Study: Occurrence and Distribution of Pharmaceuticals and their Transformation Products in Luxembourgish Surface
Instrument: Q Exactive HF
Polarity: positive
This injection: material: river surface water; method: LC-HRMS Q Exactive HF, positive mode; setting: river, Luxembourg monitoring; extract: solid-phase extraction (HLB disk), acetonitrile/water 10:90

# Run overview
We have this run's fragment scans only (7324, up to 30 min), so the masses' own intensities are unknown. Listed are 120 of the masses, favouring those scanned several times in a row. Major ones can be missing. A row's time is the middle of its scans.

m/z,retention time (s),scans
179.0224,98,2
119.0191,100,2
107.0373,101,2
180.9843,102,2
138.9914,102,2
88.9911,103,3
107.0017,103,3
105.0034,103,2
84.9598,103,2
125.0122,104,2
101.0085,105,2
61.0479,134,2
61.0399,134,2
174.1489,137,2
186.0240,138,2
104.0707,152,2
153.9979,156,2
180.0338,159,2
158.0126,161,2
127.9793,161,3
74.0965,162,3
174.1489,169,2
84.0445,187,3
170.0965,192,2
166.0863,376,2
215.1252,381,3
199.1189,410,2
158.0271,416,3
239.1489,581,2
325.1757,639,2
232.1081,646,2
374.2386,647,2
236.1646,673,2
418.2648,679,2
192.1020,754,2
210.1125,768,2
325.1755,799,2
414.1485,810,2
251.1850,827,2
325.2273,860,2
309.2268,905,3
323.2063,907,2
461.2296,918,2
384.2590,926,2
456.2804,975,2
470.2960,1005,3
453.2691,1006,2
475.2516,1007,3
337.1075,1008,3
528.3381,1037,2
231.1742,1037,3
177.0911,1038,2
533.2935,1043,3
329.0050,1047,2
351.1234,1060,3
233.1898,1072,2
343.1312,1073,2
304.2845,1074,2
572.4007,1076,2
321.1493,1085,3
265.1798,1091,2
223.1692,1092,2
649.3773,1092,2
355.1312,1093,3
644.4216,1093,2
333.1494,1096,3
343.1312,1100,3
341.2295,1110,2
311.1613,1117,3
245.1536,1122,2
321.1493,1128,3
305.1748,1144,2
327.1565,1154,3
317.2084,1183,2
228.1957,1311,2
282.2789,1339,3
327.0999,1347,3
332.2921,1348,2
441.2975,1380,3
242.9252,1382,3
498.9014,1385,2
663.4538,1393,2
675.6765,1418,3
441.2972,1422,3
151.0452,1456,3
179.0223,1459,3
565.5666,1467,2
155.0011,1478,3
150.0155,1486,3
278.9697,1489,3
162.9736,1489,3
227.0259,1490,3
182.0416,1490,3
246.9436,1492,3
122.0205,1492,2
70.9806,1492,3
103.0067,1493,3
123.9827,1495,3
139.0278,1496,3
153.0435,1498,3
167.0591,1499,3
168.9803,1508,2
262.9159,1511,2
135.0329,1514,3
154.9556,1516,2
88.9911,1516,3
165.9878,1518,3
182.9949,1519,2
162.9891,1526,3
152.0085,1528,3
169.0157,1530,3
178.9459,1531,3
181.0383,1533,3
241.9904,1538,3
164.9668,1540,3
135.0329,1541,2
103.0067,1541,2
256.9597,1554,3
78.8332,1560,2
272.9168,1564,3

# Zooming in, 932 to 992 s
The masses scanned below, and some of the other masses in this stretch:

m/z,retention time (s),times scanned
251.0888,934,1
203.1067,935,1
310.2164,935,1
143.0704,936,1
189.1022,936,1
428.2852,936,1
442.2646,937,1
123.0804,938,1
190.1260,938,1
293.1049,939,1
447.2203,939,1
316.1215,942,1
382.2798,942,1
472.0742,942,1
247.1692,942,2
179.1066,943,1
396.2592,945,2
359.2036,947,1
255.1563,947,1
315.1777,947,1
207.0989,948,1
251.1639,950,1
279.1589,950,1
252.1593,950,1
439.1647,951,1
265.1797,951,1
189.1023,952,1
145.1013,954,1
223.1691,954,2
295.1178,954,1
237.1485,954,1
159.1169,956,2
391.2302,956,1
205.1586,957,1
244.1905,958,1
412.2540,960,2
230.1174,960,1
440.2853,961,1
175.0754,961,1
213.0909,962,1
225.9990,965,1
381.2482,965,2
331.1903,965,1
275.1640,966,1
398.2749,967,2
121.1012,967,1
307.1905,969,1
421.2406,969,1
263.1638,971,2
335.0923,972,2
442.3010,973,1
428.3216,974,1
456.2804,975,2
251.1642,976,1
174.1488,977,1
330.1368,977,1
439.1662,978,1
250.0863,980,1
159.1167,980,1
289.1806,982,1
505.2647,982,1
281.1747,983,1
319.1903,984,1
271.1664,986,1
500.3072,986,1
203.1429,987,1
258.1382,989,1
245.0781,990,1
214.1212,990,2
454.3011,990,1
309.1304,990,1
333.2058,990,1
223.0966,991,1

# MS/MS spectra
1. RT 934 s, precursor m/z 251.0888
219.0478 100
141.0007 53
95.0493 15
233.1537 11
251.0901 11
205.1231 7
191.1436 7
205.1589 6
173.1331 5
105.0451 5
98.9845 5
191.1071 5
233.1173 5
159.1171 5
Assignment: Best ion formula, uncertain: C11H16NaO5+. This ion alone may not settle the call. Much of the strong signal is not assigned to this ion.

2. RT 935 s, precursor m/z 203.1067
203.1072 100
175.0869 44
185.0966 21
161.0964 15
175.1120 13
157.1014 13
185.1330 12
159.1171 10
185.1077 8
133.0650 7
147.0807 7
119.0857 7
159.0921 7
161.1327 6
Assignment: Ion formula C13H15O2+; adduct and structure open. Confidence 0.97.
Peak assignments:
- m/z 119.0857 C9H11+
- m/z 133.0650 C9H9O+
- m/z 147.0807 C10H11O+
- m/z 157.1014 C12H13+
- m/z 159.1171 C12H15+
- m/z 161.0964 C11H13O+
- m/z 175.1120 C12H15O+
- m/z 185.0966 C13H13O+
- m/z 203.1072 precursor

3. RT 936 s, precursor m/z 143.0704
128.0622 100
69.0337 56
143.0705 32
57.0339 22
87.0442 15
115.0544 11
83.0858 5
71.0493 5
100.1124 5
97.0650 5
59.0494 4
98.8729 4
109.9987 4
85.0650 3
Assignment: Ion formula C7H11O3+; adduct and structure open.

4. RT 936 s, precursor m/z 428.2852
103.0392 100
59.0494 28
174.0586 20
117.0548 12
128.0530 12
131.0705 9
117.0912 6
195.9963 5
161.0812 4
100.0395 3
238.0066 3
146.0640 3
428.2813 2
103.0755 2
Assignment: Ion C19H42NO9+, likely [M+NH4]+ of C19H38O9; structure open. Confidence 0.88. Likely class: Carboxylic acids and derivatives. This scan alone may not settle the call.
Peak assignments:
- m/z 59.0494 C3H7O+
- m/z 103.0392 C4H7O3+
- m/z 117.0548 C5H9O3+
- m/z 117.0912 C6H13O2+
- m/z 131.0705 C6H11O3+
- m/z 161.0812 C7H13O4+
- m/z 428.2813 precursor
Ranked candidates:
- COCCOCCOCCOCCOCCOCCOCC(=O)OC(C)(C)C as [M+NH4]+ (0.27)
- COCCOCCOCCOCCOCCOCCOCCOCCOCCN as [M+H]+ (0.03)
- CCCCOCCOCCOCCOCCOCCOCCOCC(=O)OC as [M+NH4]+ (0.03)
- none of these (0.67)

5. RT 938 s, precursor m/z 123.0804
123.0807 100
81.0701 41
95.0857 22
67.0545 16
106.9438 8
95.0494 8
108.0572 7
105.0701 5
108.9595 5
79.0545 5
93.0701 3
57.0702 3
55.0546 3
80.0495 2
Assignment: Ion formula C8H11O+; adduct and structure open. Confidence 1.00. Likely class: Phenols.
Peak assignments:
- m/z 55.0546 C4H7+
- m/z 57.0702 C4H9+
- m/z 67.0545 C5H7+
- m/z 79.0545 C6H7+
- m/z 81.0701 C6H9+
- m/z 93.0701 C7H9+
- m/z 95.0494 C6H7O+
- m/z 95.0857 C7H11+
- m/z 105.0701 C8H9+
- m/z 108.0572 C7H8O+•
- m/z 123.0807 precursor

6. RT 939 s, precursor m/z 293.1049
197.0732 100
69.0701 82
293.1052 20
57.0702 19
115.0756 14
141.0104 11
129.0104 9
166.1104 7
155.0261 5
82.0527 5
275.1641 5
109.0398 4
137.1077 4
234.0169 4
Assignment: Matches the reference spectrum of Climbazole. Formula C15H17ClN2O2, ion [M+H]+, structure CC(C)(C)C(=O)C(Oc1ccc(Cl)cc1)n1ccnc1. Belongs to Phenol ethers.
Peak assignments:
- m/z 57.0702 C4H9+ from *C(C)(C)C
- m/z 69.0701 C5H9+
- m/z 109.0398 C5H5N2O+
- m/z 115.0756 C6H11O2+
- m/z 129.0104 C6H6ClO+ from *Oc1ccc(Cl)cc1
- m/z 137.1077 C8H13N2+
- m/z 141.0104 C7H6ClO+
- m/z 155.0261 C8H8ClO+
- m/z 197.0732 C11H14ClO+
- m/z 293.1052 precursor

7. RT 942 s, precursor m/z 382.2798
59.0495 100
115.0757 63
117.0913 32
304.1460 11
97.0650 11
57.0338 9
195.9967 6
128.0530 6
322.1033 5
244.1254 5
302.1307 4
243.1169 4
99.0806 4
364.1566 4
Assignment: Ion C18H40NO7+, likely [M+NH4]+ of C18H36O7; structure open. Confidence 0.95. Likely class: Organooxygen compounds.
Peak assignments:
- m/z 57.0338 C3H5O+
- m/z 59.0495 C3H7O+
- m/z 97.0650 C6H9O+
- m/z 115.0757 C6H11O2+
- m/z 117.0913 C6H13O2+

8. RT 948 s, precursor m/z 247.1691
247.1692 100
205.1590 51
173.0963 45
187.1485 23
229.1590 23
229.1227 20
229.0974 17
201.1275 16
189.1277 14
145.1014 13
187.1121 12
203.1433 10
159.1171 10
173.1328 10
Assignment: Ion formula C16H23O2+; adduct and structure open. Confidence 0.99.
Peak assignments:
- m/z 145.1014 C11H13+
- m/z 159.1171 C12H15+
- m/z 173.0963 C12H13O+
- m/z 173.1328 C13H17+
- m/z 187.1121 C13H15O+
- m/z 187.1485 C14H19+
- m/z 189.1277 C13H17O+
- m/z 201.1275 C14H17O+
- m/z 203.1433 C14H19O+
- m/z 205.1590 C14H21O+
- m/z 229.1590 C16H21O+
- m/z 247.1692 precursor

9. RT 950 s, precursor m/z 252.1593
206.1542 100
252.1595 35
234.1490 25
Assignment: Ion C14H22NO3+, likely [M+H]+ of C14H21NO3; structure open. Confidence 0.93.
Peak assignments:
- m/z 206.1542 C13H20NO+
- m/z 234.1490 C14H20NO2+
- m/z 252.1595 precursor
Ranked candidates for C14H21NO3 [M+H]+:
- CC(C)CC(NCCc1ccc(O)cc1)C(=O)O (0.10)
- 8-(5-hydroxy-6-methyl-2-pyridinyl)octanoic acid, Cc1nc(CCCCCCCC(=O)O)ccc1O (0.06)
- 2-[(2-hydroxy-2-phenylethyl)amino]-4-methylpentanoic acid, CC(C)CC(NCC(O)c1ccccc1)C(=O)O (0.05)
- none of these (0.79)

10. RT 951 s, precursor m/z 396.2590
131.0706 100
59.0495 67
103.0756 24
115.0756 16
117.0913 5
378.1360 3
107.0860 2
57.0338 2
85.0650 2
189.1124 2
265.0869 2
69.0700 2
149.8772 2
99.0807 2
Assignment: Ion C18H38NO8+, likely [M+NH4]+ of C18H34O8; structure open. Confidence 0.92.
Peak assignments:
- m/z 59.0495 C3H7O+
- m/z 103.0756 C5H11O2+
- m/z 115.0756 C6H11O2+
- m/z 117.0913 C6H13O2+
- m/z 131.0706 C6H11O3+

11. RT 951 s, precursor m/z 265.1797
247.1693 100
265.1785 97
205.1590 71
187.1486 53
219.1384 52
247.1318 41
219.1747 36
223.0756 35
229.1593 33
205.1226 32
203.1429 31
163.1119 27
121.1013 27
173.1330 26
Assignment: Ion formula C16H25O3+; adduct and structure open. Confidence 0.99.
Peak assignments:
- m/z 121.1013 C9H13+
- m/z 163.1119 C11H15O+
- m/z 173.1330 C13H17+
- m/z 187.1486 C14H19+
- m/z 203.1429 C14H19O+
- m/z 205.1226 C13H17O2+
- m/z 205.1590 C14H21O+
- m/z 219.1384 C14H19O2+
- m/z 219.1747 C15H23O+
- m/z 229.1593 C16H21O+
- m/z 247.1693 C16H23O2+
- m/z 265.1785 precursor

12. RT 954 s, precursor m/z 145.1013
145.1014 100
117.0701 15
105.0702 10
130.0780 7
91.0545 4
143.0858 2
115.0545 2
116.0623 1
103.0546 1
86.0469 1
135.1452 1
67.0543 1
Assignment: Ion formula C11H13+; adduct and structure open. Confidence 1.00.
Peak assignments:
- m/z 91.0545 C7H7+
- m/z 105.0702 C8H9+
- m/z 115.0545 C9H7+
- m/z 117.0701 C9H9+
- m/z 130.0780 C10H10+•
- m/z 145.1014 precursor

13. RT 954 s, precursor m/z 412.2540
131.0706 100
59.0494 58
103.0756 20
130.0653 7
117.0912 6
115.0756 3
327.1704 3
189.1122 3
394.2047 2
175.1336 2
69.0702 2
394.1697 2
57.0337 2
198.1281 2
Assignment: Ion C18H38NO9+, likely [M+NH4]+ of C18H34O9; structure open. Confidence 0.93.
Peak assignments:
- m/z 59.0494 C3H7O+
- m/z 103.0756 C5H11O2+
- m/z 117.0912 C6H13O2+
- m/z 131.0706 C6H11O3+

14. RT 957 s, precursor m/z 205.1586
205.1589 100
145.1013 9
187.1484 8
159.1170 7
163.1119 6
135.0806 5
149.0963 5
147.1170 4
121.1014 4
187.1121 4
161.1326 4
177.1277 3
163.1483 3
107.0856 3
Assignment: Ion formula C14H21O+; adduct and structure open. Confidence 1.00.
Peak assignments:
- m/z 107.0856 C8H11+
- m/z 121.1014 C9H13+
- m/z 135.0806 C9H11O+
- m/z 145.1013 C11H13+
- m/z 147.1170 C11H15+
- m/z 149.0963 C10H13O+
- m/z 159.1170 C12H15+
- m/z 161.1326 C12H17+
- m/z 163.1119 C11H15O+
- m/z 163.1483 C12H19+
- m/z 177.1277 C12H17O+
- m/z 187.1484 C14H19+
- m/z 205.1589 precursor

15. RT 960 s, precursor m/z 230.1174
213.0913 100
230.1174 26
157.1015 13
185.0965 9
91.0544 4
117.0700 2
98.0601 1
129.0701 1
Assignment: Ion formula C14H16NO2+; adduct and structure open. Confidence 0.99.
Peak assignments:
- m/z 157.1015 C12H13+
- m/z 185.0965 C13H13O+
- m/z 213.0913 C14H13O2+
- m/z 230.1174 precursor

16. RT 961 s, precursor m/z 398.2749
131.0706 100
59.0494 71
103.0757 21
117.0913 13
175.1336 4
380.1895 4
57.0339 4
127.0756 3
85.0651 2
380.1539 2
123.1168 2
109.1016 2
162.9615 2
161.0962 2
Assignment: Ion C18H40NO8+, likely [M+NH4]+ of C18H36O8; structure open. Confidence 0.98. Likely class: Organooxygen compounds.
Peak assignments:
- m/z 59.0494 C3H7O+
- m/z 103.0757 C5H11O2+
- m/z 117.0913 C6H13O2+
- m/z 131.0706 C6H11O3+
Ranked candidates for C18H36O8 [M+NH4]+:
- CC(O)COC(C)COC(C)COC(C)COC(C)COC(C)C(=O)O (in silico) (0.20)
- CC(O)COC(C)COC(C)COC(C)C(=O)OC(C)COC(C)CO (0.03)
- none of these (0.77)

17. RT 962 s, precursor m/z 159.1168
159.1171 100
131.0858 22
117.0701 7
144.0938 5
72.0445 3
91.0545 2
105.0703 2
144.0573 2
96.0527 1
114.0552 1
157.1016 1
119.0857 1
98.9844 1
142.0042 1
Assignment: Ion formula C12H15+; adduct and structure open. Possibly formed in the source. Confidence 1.00.
Peak assignments:
- m/z 91.0545 C7H7+
- m/z 105.0703 C8H9+
- m/z 117.0701 C9H9+
- m/z 119.0857 C9H11+
- m/z 131.0858 C10H11+
- m/z 144.0938 C11H12+•
- m/z 159.1171 precursor

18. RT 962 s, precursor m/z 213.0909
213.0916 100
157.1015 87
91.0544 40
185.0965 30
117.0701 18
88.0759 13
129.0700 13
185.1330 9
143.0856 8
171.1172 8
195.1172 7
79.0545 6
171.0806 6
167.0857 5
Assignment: Ion formula C14H13O2+; adduct and structure open. Confidence 0.92.
Peak assignments:
- m/z 79.0545 C6H7+
- m/z 91.0544 C7H7+
- m/z 117.0701 C9H9+
- m/z 129.0700 C10H9+
- m/z 143.0856 C11H11+
- m/z 157.1015 C12H13+
- m/z 167.0857 C13H11+
- m/z 171.0806 C12H11O+
- m/z 185.0965 C13H13O+
- m/z 213.0916 precursor

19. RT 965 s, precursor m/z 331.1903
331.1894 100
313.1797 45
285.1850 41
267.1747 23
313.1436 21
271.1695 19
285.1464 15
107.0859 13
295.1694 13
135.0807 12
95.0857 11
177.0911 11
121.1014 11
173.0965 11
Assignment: Ion formula C20H27O4+; adduct and structure open. Confidence 1.00.
Peak assignments:
- m/z 95.0857 C7H11+
- m/z 107.0859 C8H11+
- m/z 121.1014 C9H13+
- m/z 135.0807 C9H11O+
- m/z 173.0965 C12H13O+
- m/z 177.0911 C11H13O2+
- m/z 267.1747 C19H23O+
- m/z 271.1695 C18H23O2+
- m/z 285.1850 C19H25O2+
- m/z 295.1694 C20H23O2+
- m/z 313.1797 C20H25O3+
- m/z 331.1894 precursor

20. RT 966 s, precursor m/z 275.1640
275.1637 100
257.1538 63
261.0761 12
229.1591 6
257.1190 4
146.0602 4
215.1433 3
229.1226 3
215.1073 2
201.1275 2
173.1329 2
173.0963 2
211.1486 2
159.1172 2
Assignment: Ion formula C17H23O3+; adduct and structure open. Confidence 0.99.
Peak assignments:
- m/z 215.1433 C15H19O+
- m/z 229.1226 C15H17O2+
- m/z 229.1591 C16H21O+
- m/z 257.1538 C17H21O2+
- m/z 275.1637 precursor

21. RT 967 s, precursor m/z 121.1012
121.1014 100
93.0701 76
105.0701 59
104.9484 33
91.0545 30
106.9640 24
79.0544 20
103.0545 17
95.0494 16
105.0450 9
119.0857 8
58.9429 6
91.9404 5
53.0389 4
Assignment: Ion formula C9H13+; adduct and structure open. Possibly formed in the source. Confidence 1.00.
Peak assignments:
- m/z 53.0389 C4H5+
- m/z 79.0544 C6H7+
- m/z 91.0545 C7H7+
- m/z 93.0701 C7H9+
- m/z 105.0701 C8H9+
- m/z 121.1014 precursor

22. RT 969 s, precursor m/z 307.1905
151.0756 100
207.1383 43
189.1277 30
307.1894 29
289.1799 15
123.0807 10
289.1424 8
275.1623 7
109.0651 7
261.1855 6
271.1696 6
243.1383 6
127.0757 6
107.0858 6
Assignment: Ion formula C18H27O4+; adduct and structure open. Confidence 1.00.
Peak assignments:
- m/z 107.0858 C8H11+
- m/z 109.0651 C7H9O+
- m/z 123.0807 C8H11O+
- m/z 127.0757 C7H11O2+
- m/z 151.0756 C9H11O2+
- m/z 189.1277 C13H17O+
- m/z 207.1383 C13H19O2+
- m/z 243.1383 C16H19O2+
- m/z 261.1855 C17H25O2+
- m/z 271.1696 C18H23O2+
- m/z 289.1799 C18H25O3+
- m/z 307.1894 precursor

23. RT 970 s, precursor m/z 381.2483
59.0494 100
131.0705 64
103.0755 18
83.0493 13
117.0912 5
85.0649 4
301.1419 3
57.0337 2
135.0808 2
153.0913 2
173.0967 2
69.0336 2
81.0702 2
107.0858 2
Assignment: Appears at about the same time as scan 16, and the two masses fit one molecule, C18H36O8, as [M+NH4]+ there and [M+H]+ here. So this ion is probably C18H37O8+.
Peak assignments:
- m/z 59.0494 C3H7O+
- m/z 83.0493 C5H7O+
- m/z 85.0649 C5H9O+
- m/z 103.0755 C5H11O2+
- m/z 117.0912 C6H13O2+
- m/z 131.0705 C6H11O3+
Ranked candidates for C18H36O8 [M+H]+:
- CC(O)COC(C)COC(C)COC(C)COC(C)COC(C)C(=O)O (in silico) (0.18)
- CC(O)COC(C)COC(C)COC(C)C(=O)OC(C)COC(C)CO (0.05)
- CC(O)COC(C)COC(C)COC(C)COC(C)COCCC(=O)O (0.03)
- none of these (0.74)

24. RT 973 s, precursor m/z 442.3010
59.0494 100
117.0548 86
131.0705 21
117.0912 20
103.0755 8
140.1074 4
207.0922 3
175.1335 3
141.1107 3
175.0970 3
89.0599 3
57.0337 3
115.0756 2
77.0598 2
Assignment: Ion C20H44NO9+, likely [M+NH4]+ of C20H40O9; structure open. Confidence 0.96.
Peak assignments:
- m/z 59.0494 C3H7O+
- m/z 103.0755 C5H11O2+
- m/z 117.0548 C5H9O3+
- m/z 117.0912 C6H13O2+
- m/z 131.0705 C6H11O3+

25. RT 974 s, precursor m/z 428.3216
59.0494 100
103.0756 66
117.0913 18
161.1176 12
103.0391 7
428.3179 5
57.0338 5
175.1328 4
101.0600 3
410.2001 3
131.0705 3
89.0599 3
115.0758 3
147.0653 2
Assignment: Ion C20H46NO8+, likely [M+NH4]+ of C20H42O8; structure open. Confidence 0.96. Likely class: Organooxygen compounds.
Peak assignments:
- m/z 57.0338 C3H5O+
- m/z 59.0494 C3H7O+
- m/z 103.0391 C4H7O3+
- m/z 103.0756 C5H11O2+
- m/z 117.0913 C6H13O2+
- m/z 161.1176 C8H17O3+
- m/z 428.3179 precursor
Ranked candidates for C20H42O8 [M+NH4]+:
- CC(O)COC(C)COC(C)COC(C)COC(C)COC(C)COCCO (in silico) (0.13)
- CC(CO)OCC(C)OCC(C)OCC(C)OCC(C)OCC(C)OCCO (in silico) (0.04)
- none of these (0.83)

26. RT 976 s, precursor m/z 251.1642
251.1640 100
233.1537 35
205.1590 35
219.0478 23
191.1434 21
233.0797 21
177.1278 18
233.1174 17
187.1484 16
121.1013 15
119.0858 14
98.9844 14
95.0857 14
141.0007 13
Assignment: Ion C15H23O3+, likely [M+H]+ of C15H22O3; structure open. Confidence 0.92.
Peak assignments:
- m/z 95.0857 C7H11+
- m/z 119.0858 C9H11+
- m/z 121.1013 C9H13+
- m/z 177.1278 C12H17O+
- m/z 187.1484 C14H19+
- m/z 191.1434 C13H19O+
- m/z 205.1590 C14H21O+
- m/z 233.1537 C15H21O2+
- m/z 251.1640 precursor

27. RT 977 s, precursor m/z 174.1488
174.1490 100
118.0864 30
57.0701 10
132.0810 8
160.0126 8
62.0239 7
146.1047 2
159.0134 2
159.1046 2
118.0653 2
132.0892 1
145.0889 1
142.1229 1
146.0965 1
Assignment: Ion C9H20NO2+, likely [M+H]+ of C9H19NO2; structure open. Confidence 0.94.
Peak assignments:
- m/z 57.0701 C4H9+
- m/z 62.0239 CH4NO2+
- m/z 118.0864 C5H12NO2+
- m/z 174.1490 precursor

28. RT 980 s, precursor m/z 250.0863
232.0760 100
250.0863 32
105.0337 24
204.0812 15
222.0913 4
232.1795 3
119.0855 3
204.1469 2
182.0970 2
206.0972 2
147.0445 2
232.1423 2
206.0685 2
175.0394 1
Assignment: Ion C16H12NO2+, likely [M+H]+ of C16H11NO2; structure open. Confidence 0.97.
Peak assignments:
- m/z 105.0337 C7H5O+
- m/z 204.0812 C15H10N+
- m/z 222.0913 C15H12NO+
- m/z 232.0760 C16H10NO+
- m/z 250.0863 precursor
Ranked candidates for C16H11NO2 [M+H]+:
- 2-Cyano-3,3-diphenylacrylic acid, N#CC(C(=O)O)=C(c1ccccc1)c1ccccc1 (0.41)
- none of these (0.59)

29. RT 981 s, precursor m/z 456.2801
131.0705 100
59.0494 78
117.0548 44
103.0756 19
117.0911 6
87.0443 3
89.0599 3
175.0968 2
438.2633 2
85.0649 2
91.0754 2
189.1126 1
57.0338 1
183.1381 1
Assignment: Ion C20H42NO10+, likely [M+NH4]+ of C20H38O10; structure open. Confidence 0.95.
Peak assignments:
- m/z 59.0494 C3H7O+
- m/z 103.0756 C5H11O2+
- m/z 117.0548 C5H9O3+
- m/z 117.0911 C6H13O2+
- m/z 131.0705 C6H11O3+

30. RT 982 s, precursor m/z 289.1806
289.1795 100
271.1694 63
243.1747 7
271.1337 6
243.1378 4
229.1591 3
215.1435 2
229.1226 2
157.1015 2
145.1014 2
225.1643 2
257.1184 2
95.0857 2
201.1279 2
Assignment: Ion formula C18H25O3+; adduct and structure open. Confidence 0.95.
Peak assignments:
- m/z 229.1591 C16H21O+
- m/z 243.1378 C16H19O2+
- m/z 243.1747 C17H23O+
- m/z 271.1694 C18H23O2+
- m/z 289.1795 precursor

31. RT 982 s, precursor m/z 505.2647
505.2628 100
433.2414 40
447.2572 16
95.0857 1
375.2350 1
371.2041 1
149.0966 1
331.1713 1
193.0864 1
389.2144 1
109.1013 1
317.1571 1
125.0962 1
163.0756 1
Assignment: Ion C22H42NaO11+, likely [M+Na]+ of C22H42O11; structure open. Confidence 0.98. Likely class: Carboxylic acids and derivatives.
Peak assignments:
- m/z 433.2414 C19H38NaO9+
- m/z 447.2572 C20H40NaO9+
- m/z 505.2628 precursor
Ranked candidates for C22H42O11 [M+Na]+:
- C=CCOCCOCCOCCOCCOCCOCCOCCOCCOCCC(=O)O (0.42)
- CCCCCC(=O)OCCOCCOCCOCCOCCOCCOCCOCC(=O)O (0.17)
- O=C(O)CCOCCOCCOCCOCCOCCOCCOCCOC1CCCCO1 (0.08)
- none of these (0.33)

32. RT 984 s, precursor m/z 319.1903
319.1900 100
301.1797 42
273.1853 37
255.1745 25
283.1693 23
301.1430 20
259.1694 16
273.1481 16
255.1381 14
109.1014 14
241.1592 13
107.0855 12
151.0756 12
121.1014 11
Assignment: Ion formula C19H27O4+; adduct and structure open. Confidence 1.00.
Peak assignments:
- m/z 107.0855 C8H11+
- m/z 109.1014 C8H13+
- m/z 121.1014 C9H13+
- m/z 151.0756 C9H11O2+
- m/z 241.1592 C17H21O+
- m/z 255.1381 C17H19O2+
- m/z 255.1745 C18H23O+
- m/z 259.1694 C17H23O2+
- m/z 273.1481 C17H21O3+
- m/z 273.1853 C18H25O2+
- m/z 283.1693 C19H23O2+
- m/z 301.1797 C19H25O3+
- m/z 319.1900 precursor

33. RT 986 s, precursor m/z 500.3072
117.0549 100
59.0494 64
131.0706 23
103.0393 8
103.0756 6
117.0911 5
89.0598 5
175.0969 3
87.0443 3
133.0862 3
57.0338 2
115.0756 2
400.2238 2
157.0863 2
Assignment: Ion C22H46NO11+, likely [M+NH4]+ of C22H42O11; structure open. Confidence 0.96.
Peak assignments:
- m/z 59.0494 C3H7O+
- m/z 89.0598 C4H9O2+
- m/z 103.0393 C4H7O3+
- m/z 103.0756 C5H11O2+
- m/z 117.0549 C5H9O3+
- m/z 117.0911 C6H13O2+
- m/z 131.0706 C6H11O3+

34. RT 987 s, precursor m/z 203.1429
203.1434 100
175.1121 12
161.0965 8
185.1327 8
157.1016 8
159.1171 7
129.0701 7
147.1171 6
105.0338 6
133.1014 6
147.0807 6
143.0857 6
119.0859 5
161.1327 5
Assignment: Ion formula C14H19O+; adduct and structure open. Confidence 1.00.
Peak assignments:
- m/z 105.0338 C7H5O+
- m/z 119.0859 C9H11+
- m/z 129.0701 C10H9+
- m/z 133.1014 C10H13+
- m/z 143.0857 C11H11+
- m/z 147.0807 C10H11O+
- m/z 147.1171 C11H15+
- m/z 157.1016 C12H13+
- m/z 159.1171 C12H15+
- m/z 161.0965 C11H13O+
- m/z 161.1327 C12H17+
- m/z 175.1121 C12H15O+
- m/z 185.1327 C14H17+
- m/z 203.1434 precursor

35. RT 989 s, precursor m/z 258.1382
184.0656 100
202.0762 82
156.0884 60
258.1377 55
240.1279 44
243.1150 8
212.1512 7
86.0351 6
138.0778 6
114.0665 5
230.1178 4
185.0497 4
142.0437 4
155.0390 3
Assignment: Neutral formula C10H19N5OS ([M+H]+); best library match Terbutrynesulfoxide, SMILES CCNc1nc(NC(C)(C)C)nc(S(C)=O)n1.
Peak assignments:
- m/z 114.0665 C4H8N3O+
- m/z 138.0778 C5H8N5+
- m/z 142.0437 C5H8N3S+
- m/z 155.0390 C5H7N4S+
- m/z 156.0884 C5H10N5O+
- m/z 184.0656 C6H10N5S+
- m/z 185.0497 C6H9N4OS+ from *c1nc(NCC)nc(S(C)=O)n1
- m/z 202.0762 C6H12N5OS+ from *Nc1nc(NCC)nc(S(C)=O)n1
- m/z 212.1512 C9H18N5O+
- m/z 240.1279 C10H18N5S+
- m/z 258.1377 precursor

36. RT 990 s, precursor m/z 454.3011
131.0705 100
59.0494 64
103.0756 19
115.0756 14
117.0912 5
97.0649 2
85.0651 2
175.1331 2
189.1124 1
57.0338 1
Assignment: Best ion formula, uncertain: C21H44NO9+. Confidence 0.64.
Peak assignments:
- m/z 59.0494 C3H7O+
- m/z 103.0756 C5H11O2+
- m/z 115.0756 C6H11O2+
- m/z 117.0912 C6H13O2+
- m/z 131.0705 C6H11O3+

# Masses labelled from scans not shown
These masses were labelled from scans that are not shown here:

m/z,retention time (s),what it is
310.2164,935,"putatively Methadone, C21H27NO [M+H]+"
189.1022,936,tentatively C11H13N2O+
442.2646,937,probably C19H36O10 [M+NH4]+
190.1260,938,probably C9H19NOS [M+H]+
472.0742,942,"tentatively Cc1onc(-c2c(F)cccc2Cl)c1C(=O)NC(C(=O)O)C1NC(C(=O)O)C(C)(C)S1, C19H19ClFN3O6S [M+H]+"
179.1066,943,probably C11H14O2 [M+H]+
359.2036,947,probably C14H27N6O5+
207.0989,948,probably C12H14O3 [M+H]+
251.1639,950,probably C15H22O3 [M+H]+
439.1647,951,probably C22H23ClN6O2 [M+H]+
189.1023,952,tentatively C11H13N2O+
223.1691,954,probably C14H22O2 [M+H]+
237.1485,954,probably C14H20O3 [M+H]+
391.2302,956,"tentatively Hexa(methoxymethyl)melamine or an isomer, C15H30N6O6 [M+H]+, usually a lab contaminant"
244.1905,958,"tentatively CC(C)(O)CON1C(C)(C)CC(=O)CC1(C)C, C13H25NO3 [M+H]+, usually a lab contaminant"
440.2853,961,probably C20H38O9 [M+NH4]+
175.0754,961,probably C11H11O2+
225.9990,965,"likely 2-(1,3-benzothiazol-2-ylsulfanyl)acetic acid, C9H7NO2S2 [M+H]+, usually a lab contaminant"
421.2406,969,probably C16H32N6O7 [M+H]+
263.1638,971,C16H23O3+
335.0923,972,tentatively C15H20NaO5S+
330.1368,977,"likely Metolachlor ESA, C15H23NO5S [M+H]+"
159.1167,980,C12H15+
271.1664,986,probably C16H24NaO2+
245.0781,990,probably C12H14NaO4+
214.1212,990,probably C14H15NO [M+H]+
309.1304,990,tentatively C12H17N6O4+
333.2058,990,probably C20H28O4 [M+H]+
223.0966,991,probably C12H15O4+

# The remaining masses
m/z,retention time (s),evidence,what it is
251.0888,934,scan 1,tentatively C11H16NaO5+ (the spectrum may be mixed)
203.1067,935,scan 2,C13H15O2+
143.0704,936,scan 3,probably C7H11O3+
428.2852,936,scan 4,probably C19H38O9 [M+NH4]+
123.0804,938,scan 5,C8H11O+
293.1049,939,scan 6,"putatively Climbazole, C15H17ClN2O2 [M+H]+"
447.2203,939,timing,probably [M+Na]+ of the molecule that gives 442.2646 (C19H36O10)
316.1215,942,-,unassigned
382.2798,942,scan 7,probably C18H36O7 [M+NH4]+
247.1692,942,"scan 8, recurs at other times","C16H23O2+ (perhaps background, or a peak's tail)"
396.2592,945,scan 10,probably C18H34O8 [M+NH4]+
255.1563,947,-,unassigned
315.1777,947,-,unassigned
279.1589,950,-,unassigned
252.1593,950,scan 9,probably C14H21NO3 [M+H]+
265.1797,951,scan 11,C16H25O3+
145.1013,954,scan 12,C11H13+
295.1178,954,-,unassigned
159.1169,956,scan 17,C12H15+
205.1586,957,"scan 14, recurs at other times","C14H21O+ (perhaps background, or a peak's tail)"
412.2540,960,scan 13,probably C18H34O9 [M+NH4]+
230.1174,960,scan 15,C14H16NO2+
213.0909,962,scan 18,C14H13O2+
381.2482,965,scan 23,probably C18H36O8 [M+H]+
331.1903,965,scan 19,C20H27O4+
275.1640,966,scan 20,C17H23O3+
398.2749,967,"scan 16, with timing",probably [M+NH4]+ of the molecule that gives 381.2482 (C18H36O8)
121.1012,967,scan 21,C9H13+
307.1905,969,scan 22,C18H27O4+
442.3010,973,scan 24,probably C20H40O9 [M+NH4]+
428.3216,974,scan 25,probably C20H42O8 [M+NH4]+
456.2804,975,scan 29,probably C20H38O10 [M+NH4]+
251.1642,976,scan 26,probably C15H22O3 [M+H]+
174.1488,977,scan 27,probably C9H19NO2 [M+H]+
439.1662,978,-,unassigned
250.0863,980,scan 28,probably C16H11NO2 [M+H]+
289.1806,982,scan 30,C18H25O3+
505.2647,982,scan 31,probably C22H42O11 [M+Na]+
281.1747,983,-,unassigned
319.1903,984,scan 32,C19H27O4+
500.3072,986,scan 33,probably C22H42O11 [M+NH4]+
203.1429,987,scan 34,C14H19O+
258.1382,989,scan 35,"putatively Terbutrynesulfoxide, C10H19N5OS [M+H]+"
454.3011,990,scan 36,tentatively C21H44NO9+

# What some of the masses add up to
- At 937 s, 2 masses probably come from one molecule, C19H36O10: 442.2646 [M+NH4]+ and 447.2203 [M+Na]+.
- At 965 s, 2 masses probably come from one molecule, C18H36O8: 381.2482 [M+H]+ and 398.2749 [M+NH4]+.